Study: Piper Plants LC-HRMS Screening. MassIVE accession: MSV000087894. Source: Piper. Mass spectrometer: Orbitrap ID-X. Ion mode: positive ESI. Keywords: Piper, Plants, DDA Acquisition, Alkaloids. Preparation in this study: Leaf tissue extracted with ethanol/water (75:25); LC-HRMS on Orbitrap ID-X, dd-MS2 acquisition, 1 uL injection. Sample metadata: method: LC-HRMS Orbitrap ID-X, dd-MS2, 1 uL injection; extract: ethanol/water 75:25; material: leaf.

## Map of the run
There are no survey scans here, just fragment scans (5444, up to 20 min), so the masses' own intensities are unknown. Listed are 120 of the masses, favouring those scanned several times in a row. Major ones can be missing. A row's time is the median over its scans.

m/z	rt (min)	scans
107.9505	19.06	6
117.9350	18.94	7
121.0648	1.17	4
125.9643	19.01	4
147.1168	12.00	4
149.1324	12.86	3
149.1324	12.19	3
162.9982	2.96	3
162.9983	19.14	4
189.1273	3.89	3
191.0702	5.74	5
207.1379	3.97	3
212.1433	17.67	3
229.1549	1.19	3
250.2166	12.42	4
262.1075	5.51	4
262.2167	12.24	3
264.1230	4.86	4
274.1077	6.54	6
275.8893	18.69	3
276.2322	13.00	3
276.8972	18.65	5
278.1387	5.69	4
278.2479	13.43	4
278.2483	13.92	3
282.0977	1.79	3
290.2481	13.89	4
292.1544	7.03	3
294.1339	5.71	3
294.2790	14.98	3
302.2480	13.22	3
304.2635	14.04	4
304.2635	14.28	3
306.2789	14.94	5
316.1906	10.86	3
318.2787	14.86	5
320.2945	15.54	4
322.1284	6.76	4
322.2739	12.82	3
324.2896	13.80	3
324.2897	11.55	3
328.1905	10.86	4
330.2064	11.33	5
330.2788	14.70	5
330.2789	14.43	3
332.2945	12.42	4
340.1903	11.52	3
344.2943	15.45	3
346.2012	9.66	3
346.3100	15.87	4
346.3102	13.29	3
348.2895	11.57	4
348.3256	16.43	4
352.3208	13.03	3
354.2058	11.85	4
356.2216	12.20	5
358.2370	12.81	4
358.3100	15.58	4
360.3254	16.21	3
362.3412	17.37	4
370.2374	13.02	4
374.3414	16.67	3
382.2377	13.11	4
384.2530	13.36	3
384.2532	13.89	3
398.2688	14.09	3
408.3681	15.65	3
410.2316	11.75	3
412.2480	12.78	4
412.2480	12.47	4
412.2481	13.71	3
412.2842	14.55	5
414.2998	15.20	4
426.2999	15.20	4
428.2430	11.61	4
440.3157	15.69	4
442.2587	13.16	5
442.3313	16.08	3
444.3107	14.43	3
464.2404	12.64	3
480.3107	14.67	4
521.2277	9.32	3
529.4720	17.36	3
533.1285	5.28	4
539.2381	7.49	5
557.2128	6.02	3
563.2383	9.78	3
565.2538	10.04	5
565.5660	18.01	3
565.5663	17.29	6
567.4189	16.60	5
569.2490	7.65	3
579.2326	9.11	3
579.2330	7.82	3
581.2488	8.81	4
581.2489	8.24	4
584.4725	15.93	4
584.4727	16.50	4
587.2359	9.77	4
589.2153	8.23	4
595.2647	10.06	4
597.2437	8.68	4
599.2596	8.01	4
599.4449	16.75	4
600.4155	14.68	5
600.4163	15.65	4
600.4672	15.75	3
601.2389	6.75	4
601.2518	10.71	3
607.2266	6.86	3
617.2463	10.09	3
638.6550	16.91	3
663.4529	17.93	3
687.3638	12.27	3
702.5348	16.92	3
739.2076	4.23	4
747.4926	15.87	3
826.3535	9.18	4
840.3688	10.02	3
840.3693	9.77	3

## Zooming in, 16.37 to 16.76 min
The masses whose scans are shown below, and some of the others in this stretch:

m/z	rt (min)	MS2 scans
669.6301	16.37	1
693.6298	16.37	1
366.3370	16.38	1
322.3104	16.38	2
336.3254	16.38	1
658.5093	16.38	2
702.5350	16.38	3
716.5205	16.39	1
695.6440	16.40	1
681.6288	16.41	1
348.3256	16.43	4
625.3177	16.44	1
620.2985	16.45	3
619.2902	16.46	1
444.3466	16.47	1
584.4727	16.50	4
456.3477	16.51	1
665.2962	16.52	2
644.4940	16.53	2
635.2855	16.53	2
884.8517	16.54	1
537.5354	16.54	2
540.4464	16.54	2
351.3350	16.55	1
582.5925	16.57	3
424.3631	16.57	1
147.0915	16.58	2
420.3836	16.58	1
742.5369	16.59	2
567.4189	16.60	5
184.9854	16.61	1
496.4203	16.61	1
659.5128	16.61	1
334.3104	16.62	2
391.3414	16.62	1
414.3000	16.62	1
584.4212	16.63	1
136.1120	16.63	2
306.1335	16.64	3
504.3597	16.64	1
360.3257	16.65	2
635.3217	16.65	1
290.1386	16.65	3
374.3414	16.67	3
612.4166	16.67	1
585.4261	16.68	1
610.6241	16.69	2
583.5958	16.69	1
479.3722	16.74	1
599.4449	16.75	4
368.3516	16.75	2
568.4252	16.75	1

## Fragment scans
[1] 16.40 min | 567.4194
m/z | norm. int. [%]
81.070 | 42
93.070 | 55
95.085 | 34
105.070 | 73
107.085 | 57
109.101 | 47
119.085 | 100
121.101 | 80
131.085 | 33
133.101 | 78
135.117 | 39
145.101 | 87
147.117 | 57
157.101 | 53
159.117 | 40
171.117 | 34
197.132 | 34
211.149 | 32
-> Composition C40H55O2+; not identified further. (p = 1.00).
Peaks: m/z 81.070 C6H9+; m/z 93.070 C7H9+; m/z 95.085 C7H11+; m/z 105.070 C8H9+; m/z 107.085 C8H11+; m/z 109.101 C8H13+; m/z 119.085 C9H11+; m/z 121.101 C9H13+; m/z 131.085 C10H11+; m/z 133.101 C10H13+; m/z 135.117 C10H15+; m/z 145.101 C11H13+; m/z 147.117 C11H15+; m/z 157.101 C12H13+; m/z 159.117 C12H15+; m/z 171.117 C13H15+; m/z 197.132 C15H17+; m/z 211.149 C16H19+

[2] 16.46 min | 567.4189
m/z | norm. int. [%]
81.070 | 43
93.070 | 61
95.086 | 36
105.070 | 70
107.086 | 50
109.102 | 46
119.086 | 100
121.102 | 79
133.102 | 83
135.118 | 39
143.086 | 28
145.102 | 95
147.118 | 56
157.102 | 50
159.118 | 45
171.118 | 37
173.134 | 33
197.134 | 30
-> Ion formula probably C40H55O2+. This spectrum alone may not be enough to confirm it. (p = 0.75).
Peaks: m/z 81.070 C6H9+; m/z 93.070 C7H9+; m/z 95.086 C7H11+; m/z 105.070 C8H9+; m/z 107.086 C8H11+; m/z 109.102 C8H13+; m/z 119.086 C9H11+; m/z 121.102 C9H13+; m/z 133.102 C10H13+; m/z 135.118 C10H15+

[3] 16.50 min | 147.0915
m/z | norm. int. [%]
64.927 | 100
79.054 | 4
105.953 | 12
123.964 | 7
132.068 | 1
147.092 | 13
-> Ion formula probably C9H11N2+. This spectrum alone may not be enough to confirm it. Much of the strong signal is not assigned to this ion.

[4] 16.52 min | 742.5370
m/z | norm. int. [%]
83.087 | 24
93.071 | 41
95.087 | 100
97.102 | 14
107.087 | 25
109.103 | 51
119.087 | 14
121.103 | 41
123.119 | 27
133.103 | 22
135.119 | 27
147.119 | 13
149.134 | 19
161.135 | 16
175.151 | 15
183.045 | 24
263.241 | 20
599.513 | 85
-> Composition C41H77NO8P+; not identified further.

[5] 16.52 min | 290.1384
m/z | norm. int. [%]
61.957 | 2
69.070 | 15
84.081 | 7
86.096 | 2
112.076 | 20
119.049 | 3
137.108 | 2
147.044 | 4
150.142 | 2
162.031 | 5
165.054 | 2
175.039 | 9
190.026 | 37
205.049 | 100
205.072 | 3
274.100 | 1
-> [M+H]+ of C16H19NO4; a weak lead is COc1cc2c(cc1C=CC(=O)N1CCCCC1)OCO2 or something close to it. (p = 0.52).
Structure candidates for C16H19NO4 [M+H]+, most likely first: COc1cc2c(cc1C=CC(=O)N1CCCCC1)OCO2: 40%; COc1cc(C=CC(=O)N2CCCCC2)cc2c1OCO2: 4%; something else: 56%
Peaks: m/z 69.070 C5H9+; m/z 84.081 C5H10N+; m/z 112.076 C6H10NO+; m/z 175.039 C10H7O3+; m/z 190.026 C10H6O4+•; m/z 205.049 C11H9O4+ (loss of C5H11N)

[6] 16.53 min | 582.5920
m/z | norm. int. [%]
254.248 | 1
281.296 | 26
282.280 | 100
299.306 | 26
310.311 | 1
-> Ion formula probably C36H76N3O2+. (p = 0.51).
Structure candidates for C36H72N2O2 [M+NH4]+, most likely first: N-[2-(hexadecanoylamino)ethyl]octadecanamide, CCCCCCCCCCCCCCCCCC(=O)NCCNC(=O)CCCCCCCCCCCCCCC: 43%; something else: 57%
Peaks: m/z 282.280 C18H36NO+

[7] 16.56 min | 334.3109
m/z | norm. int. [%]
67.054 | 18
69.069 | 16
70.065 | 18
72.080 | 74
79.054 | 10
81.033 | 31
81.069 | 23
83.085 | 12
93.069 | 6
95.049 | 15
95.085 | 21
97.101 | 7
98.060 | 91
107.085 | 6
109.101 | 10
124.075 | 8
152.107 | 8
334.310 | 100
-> Composition C22H40NO+; not identified further. (p = 1.00).
Peaks: m/z 67.054 C5H7+; m/z 69.069 C5H9+; m/z 70.065 C4H8N+; m/z 72.080 C4H10N+; m/z 79.054 C6H7+; m/z 81.033 C5H5O+; m/z 81.069 C6H9+; m/z 83.085 C6H11+; m/z 93.069 C7H9+; m/z 95.049 C6H7O+; m/z 95.085 C7H11+; m/z 97.101 C7H13+; m/z 98.060 C5H8NO+; m/z 107.085 C8H11+; m/z 109.101 C8H13+; m/z 124.075 C7H10NO+; m/z 152.107 C9H14NO+; m/z 334.310 C22H40NO+ precursor

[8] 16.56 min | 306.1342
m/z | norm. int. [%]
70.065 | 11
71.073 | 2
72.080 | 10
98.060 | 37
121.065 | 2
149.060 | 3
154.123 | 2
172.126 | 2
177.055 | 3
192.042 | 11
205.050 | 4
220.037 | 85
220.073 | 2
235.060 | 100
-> [M+H]+ of C16H19NO5; a weak lead is COc1c(C=CC(=O)N2CCCC2)cc2c(c1OC)OCO2 or something close to it. (p = 0.51).
Structure candidates for C16H19NO5 [M+H]+, most likely first: COc1c(C=CC(=O)N2CCCC2)cc2c(c1OC)OCO2: 29%; COc1cc(C=CC(=O)N2CCCC2)c(OC)c2c1OCO2: 29%; something else: 42%
Peaks: m/z 70.065 C4H8N+; m/z 72.080 C4H10N+; m/z 98.060 C5H8NO+; m/z 192.042 C10H8O4+•; m/z 205.050 C11H9O4+; m/z 220.037 C11H8O5+•; m/z 235.060 C12H11O5+ (loss of C4H9N)

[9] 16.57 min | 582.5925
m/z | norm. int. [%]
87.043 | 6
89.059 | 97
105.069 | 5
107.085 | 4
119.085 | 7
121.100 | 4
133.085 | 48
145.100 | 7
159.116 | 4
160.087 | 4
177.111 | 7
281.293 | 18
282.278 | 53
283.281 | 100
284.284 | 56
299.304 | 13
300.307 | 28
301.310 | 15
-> Ion formula probably C36H76N3O2+. This scan alone may not settle the call. (p = 0.82).
Peaks: m/z 87.043 C4H7O2+; m/z 105.069 C8H9+; m/z 119.085 C9H11+; m/z 145.100 C11H13+; m/z 159.116 C12H15+; m/z 281.293 C18H37N2+; m/z 282.278 C18H36NO+; m/z 299.304 C18H39N2O+; m/z 301.310 C19H41O2+

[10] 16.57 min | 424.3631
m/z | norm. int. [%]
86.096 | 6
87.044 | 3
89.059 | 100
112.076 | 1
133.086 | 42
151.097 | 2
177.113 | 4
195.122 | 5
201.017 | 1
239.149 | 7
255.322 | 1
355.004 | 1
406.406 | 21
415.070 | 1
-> [M+NH4]+ of C22H46O6; a weak lead is Laureth-5, CCCCCCCCCCCCOCCOCCOCCOCCOCCO or something close to it. (p = 0.67). Likely class: Organooxygen compounds.
Peaks: m/z 195.122 C8H19O5+; m/z 239.149 C10H23O6+

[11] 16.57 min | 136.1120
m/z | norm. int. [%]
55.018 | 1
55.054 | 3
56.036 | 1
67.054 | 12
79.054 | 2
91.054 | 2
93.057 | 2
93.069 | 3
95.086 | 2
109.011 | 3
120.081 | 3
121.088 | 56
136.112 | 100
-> Composition C9H14N+; not identified further. (p = 1.00).
Peaks: m/z 55.054 C4H7+ (loss of C5H7N); m/z 67.054 C5H7+ (loss of C4H7N); m/z 91.054 C7H7+ (loss of C2H7N); m/z 93.069 C7H9+ (loss of C2H5N); m/z 120.081 C8H10N+ (loss of CH4); m/z 121.088 C8H11N+•; m/z 136.112 C9H14N+ precursor

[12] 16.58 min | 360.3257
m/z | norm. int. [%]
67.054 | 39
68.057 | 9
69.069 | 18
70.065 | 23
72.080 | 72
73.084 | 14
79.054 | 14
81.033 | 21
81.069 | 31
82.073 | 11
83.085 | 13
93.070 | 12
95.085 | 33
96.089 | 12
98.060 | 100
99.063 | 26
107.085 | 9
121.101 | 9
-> A weak lead: FA 20:3 amide of pyrrolidine, C24H41NO, [M+H]+. (p = 0.71).
Peaks: m/z 67.054 C5H7+; m/z 69.069 C5H9+; m/z 70.065 C4H8N+; m/z 72.080 C4H10N+; m/z 79.054 C6H7+; m/z 81.033 C5H5O+; m/z 81.069 C6H9+; m/z 83.085 C6H11+; m/z 93.070 C7H9+; m/z 95.085 C7H11+; m/z 98.060 C5H8NO+; m/z 107.085 C8H11+; m/z 121.101 C9H13+

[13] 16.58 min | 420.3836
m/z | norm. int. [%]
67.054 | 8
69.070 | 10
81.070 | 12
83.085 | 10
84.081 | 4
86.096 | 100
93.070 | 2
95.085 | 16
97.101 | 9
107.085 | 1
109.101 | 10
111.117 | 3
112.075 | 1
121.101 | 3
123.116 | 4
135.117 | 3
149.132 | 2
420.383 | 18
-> A weak lead: FA 22:2;O amide of piperidine, C27H49NO2, [M+H]+. (p = 0.58).
Peaks: m/z 67.054 C5H7+; m/z 69.070 C5H9+; m/z 81.070 C6H9+; m/z 83.085 C6H11+; m/z 86.096 C5H12N+; m/z 95.085 C7H11+; m/z 97.101 C7H13+; m/z 109.101 C8H13+; m/z 420.383 C27H50NO2+ precursor

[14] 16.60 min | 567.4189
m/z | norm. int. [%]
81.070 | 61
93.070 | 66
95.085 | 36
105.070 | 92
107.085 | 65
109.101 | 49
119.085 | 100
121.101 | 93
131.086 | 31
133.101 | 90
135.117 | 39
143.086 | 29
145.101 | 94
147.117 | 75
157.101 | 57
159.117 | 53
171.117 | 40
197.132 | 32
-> Likely formula C40H54O2 ([M+H]+, ion C40H55O2+). (p = 0.85). Likely class: Prenol lipids.
Structure candidates for C40H54O2 [M+H]+, most likely first: Diatoxanthin, CC(C#CC1=C(C)CC(O)CC1(C)C)=CC=CC(C)=CC=CC=C(C)C=CC=C(C)C=CC1=C(C)CC(O)CC1(C)C: 11%; something else: 89%
Peaks: m/z 81.070 C6H9+; m/z 93.070 C7H9+; m/z 95.085 C7H11+; m/z 105.070 C8H9+; m/z 107.085 C8H11+; m/z 109.101 C8H13+; m/z 119.085 C9H11+; m/z 121.101 C9H13+; m/z 131.086 C10H11+; m/z 133.101 C10H13+; m/z 135.117 C10H15+; m/z 143.086 C11H11+; m/z 145.101 C11H13+; m/z 147.117 C11H15+; m/z 157.101 C12H13+; m/z 159.117 C12H15+; m/z 171.117 C13H15+; m/z 197.132 C15H17+

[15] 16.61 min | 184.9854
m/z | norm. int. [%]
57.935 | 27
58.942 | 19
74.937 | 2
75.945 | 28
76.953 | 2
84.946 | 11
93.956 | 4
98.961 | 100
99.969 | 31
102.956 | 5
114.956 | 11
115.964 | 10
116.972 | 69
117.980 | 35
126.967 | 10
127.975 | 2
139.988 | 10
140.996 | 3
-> Likely inorganic or metal-containing ion. (p = 0.80)

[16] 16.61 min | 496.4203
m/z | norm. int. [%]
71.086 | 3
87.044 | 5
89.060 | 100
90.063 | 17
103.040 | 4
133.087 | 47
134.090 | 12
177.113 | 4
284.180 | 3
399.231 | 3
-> Ion formula probably C26H58NO7+. (p = 0.69).
Structure candidates for C26H54O7 [M+NH4]+, most likely first: 3,6,9,12,15,18-Hexaoxadotriacontan-1-ol, CCCCCCCCCCCCCCOCCOCCOCCOCCOCCOCCO: 27%; CCCCCCCCCCCCC(C)OCCOCCOCCOCCOCCOCCO (in silico): 6%; something else: 67%
Peaks: m/z 87.044 C4H7O2+

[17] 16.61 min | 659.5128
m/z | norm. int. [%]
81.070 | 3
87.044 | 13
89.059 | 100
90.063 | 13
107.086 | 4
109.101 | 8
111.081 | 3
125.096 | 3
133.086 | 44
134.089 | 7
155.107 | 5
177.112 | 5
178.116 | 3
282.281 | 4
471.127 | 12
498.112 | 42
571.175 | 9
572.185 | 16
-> Ion formula probably C33H72NO11+. What was isolated is the M+1 isotope of that ion. (p = 0.52)

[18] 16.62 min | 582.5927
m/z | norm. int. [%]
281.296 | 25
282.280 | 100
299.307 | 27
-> Ion formula probably C36H76N3O2+.

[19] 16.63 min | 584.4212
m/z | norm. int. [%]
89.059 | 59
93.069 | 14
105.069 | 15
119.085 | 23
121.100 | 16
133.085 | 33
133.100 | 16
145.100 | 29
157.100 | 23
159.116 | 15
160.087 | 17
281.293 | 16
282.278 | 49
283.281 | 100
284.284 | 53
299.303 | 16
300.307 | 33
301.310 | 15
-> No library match. Formula: undetermined. By mass alone: 105.069 C8H9+, 89.059 C4H9O2+.

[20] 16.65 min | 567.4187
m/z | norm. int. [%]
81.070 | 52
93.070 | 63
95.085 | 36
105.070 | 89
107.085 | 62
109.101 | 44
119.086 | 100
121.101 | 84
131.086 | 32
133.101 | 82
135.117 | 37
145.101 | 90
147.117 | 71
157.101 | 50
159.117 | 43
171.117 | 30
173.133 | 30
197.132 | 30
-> Composition C40H55O2+; not identified further. (p = 1.00).
Peaks: m/z 81.070 C6H9+; m/z 93.070 C7H9+; m/z 95.085 C7H11+; m/z 105.070 C8H9+; m/z 107.085 C8H11+; m/z 109.101 C8H13+; m/z 119.086 C9H11+; m/z 121.101 C9H13+; m/z 131.086 C10H11+; m/z 133.101 C10H13+; m/z 135.117 C10H15+; m/z 145.101 C11H13+; m/z 147.117 C11H15+; m/z 157.101 C12H13+; m/z 159.117 C12H15+; m/z 171.117 C13H15+; m/z 173.133 C13H17+; m/z 197.132 C15H17+

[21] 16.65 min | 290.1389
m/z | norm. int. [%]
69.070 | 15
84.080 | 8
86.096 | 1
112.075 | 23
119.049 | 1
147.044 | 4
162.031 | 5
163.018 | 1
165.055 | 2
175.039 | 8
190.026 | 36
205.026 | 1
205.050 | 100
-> [M+H]+ of C16H19NO4; a weak lead is COc1cc2c(cc1C=CC(=O)N1CCCCC1)OCO2 or something close to it. (p = 0.52).
Structure candidates for C16H19NO4 [M+H]+, most likely first: COc1cc2c(cc1C=CC(=O)N1CCCCC1)OCO2: 40%; COc1cc(C=CC(=O)N2CCCCC2)cc2c1OCO2: 4%; something else: 56%
Peaks: m/z 69.070 C5H9+; m/z 84.080 C5H10N+; m/z 112.075 C6H10NO+; m/z 175.039 C10H7O3+; m/z 190.026 C10H6O4+•; m/z 205.050 C11H9O4+ (loss of C5H11N)

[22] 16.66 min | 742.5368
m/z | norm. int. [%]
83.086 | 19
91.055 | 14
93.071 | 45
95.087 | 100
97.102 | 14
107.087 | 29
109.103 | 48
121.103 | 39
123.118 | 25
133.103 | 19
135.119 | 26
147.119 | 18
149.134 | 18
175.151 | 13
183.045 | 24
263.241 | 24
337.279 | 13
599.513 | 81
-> Composition C41H77NO8P+; not identified further.

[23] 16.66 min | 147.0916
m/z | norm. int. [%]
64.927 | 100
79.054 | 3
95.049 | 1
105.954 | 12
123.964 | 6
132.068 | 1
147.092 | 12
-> Ion formula probably C9H11N2+. This spectrum alone may not be enough to confirm it. Much of the strong signal is not assigned to this ion.

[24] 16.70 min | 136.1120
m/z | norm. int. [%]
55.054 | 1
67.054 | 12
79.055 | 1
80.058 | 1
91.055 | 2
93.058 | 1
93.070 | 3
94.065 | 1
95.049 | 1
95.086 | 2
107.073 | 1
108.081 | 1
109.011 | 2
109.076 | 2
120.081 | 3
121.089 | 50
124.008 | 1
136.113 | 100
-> Ion formula probably C9H14N+. This spectrum alone may not be enough to confirm it. (p = 0.84).
Peaks: m/z 67.054 C5H7+ (loss of C4H7N); m/z 91.055 C7H7+ (loss of C2H7N); m/z 93.070 C7H9+ (loss of C2H5N); m/z 95.086 C7H11+ (loss of C2H3N); m/z 120.081 C8H10N+ (loss of CH4); m/z 121.089 C8H11N+•; m/z 136.113 C9H14N+ precursor

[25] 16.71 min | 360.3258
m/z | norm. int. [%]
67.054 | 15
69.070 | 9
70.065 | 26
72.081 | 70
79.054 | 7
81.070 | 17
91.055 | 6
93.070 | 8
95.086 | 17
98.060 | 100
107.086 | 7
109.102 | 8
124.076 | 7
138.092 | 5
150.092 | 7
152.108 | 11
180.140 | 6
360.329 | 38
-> A weak lead: FA 20:3 amide of pyrrolidine, C24H41NO, [M+H]+. (p = 0.72).
Peaks: m/z 67.054 C5H7+; m/z 69.070 C5H9+; m/z 70.065 C4H8N+; m/z 72.081 C4H10N+; m/z 79.054 C6H7+; m/z 81.070 C6H9+; m/z 91.055 C7H7+; m/z 93.070 C7H9+; m/z 95.086 C7H11+; m/z 98.060 C5H8NO+; m/z 107.086 C8H11+; m/z 109.102 C8H13+; m/z 124.076 C7H10NO+; m/z 360.329 C24H42NO+ precursor

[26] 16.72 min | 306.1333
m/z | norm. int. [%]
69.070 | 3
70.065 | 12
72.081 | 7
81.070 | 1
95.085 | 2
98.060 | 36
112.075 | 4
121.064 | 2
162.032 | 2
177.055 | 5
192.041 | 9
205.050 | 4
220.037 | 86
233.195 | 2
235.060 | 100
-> [M+H]+ of C16H19NO5; a weak lead is COc1c(C=CC(=O)N2CCCC2)cc2c(c1OC)OCO2 or something close to it. (p = 0.51).
Structure candidates for C16H19NO5 [M+H]+, most likely first: COc1c(C=CC(=O)N2CCCC2)cc2c(c1OC)OCO2: 29%; COc1cc(C=CC(=O)N2CCCC2)c(OC)c2c1OCO2: 29%; something else: 42%
Peaks: m/z 70.065 C4H8N+; m/z 72.081 C4H10N+; m/z 98.060 C5H8NO+; m/z 177.055 C10H9O3+; m/z 205.050 C11H9O4+; m/z 220.037 C11H8O5+•; m/z 235.060 C12H11O5+ (loss of C4H9N)

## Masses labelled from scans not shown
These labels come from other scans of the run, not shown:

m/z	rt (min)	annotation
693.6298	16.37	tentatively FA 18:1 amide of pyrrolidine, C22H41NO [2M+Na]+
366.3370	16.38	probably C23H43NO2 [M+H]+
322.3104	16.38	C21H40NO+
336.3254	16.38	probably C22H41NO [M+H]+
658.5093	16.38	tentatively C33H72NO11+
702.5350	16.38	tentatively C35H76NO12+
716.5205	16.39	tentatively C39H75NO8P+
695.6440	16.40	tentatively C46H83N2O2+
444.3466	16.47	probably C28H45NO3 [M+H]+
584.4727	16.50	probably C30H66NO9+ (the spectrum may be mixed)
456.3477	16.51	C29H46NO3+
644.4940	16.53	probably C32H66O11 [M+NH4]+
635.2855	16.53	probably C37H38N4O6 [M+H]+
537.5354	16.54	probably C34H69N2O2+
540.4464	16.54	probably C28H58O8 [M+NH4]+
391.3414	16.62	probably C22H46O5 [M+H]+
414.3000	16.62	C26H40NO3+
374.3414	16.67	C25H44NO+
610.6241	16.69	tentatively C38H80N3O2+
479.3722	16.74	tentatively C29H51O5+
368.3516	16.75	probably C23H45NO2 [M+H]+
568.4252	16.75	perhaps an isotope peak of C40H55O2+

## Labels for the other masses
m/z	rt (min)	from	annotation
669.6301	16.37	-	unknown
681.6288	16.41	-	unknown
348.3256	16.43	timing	probably [M+H-H2O]+ of the molecule that gives 366.3370 (C23H43NO2)
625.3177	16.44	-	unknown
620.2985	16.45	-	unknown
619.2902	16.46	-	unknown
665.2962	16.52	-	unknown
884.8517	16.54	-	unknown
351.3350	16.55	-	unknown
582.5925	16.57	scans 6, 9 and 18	tentatively C36H76N3O2+
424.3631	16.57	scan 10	tentatively Laureth-5 or an isomer, C22H46O6 [M+NH4]+, usually a lab contaminant
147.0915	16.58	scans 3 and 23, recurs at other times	tentatively C9H11N2+ (the spectrum may be mixed) (perhaps background, or a peak's tail)
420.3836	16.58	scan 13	tentatively FA 22:2;O amide of piperidine, C27H49NO2 [M+H]+
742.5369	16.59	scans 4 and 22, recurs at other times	probably C41H77NO8P+ (perhaps background, or a peak's tail)
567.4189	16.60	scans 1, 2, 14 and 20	probably C40H54O2 [M+H]+
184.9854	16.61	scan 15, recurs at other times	probably an inorganic or metal-containing ion (perhaps background, or a peak's tail)
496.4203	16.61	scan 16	tentatively C26H58NO7+
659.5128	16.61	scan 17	perhaps an isotope peak of C33H72NO11+
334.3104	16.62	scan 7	C22H40NO+
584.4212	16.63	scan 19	unknown
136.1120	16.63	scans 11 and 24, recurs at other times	C9H14N+ (perhaps background, or a peak's tail)
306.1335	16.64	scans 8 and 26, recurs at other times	tentatively COc1c(C=CC(=O)N2CCCC2)cc2c(c1OC)OCO2 or an isomer, C16H19NO5 [M+H]+ (perhaps background, or a peak's tail)
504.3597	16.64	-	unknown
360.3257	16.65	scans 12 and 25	tentatively FA 20:3 amide of pyrrolidine, C24H41NO [M+H]+
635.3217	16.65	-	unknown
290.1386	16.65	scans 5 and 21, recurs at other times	tentatively COc1cc2c(cc1C=CC(=O)N1CCCCC1)OCO2 or an isomer, C16H19NO4 [M+H]+ (perhaps background, or a peak's tail)
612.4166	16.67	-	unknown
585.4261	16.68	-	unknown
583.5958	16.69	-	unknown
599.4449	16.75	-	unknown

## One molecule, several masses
- At 16.38 min, 2 masses probably come from one molecule, C23H43NO2: 366.3370 [M+H]+ and 348.3256 [M+H-H2O]+.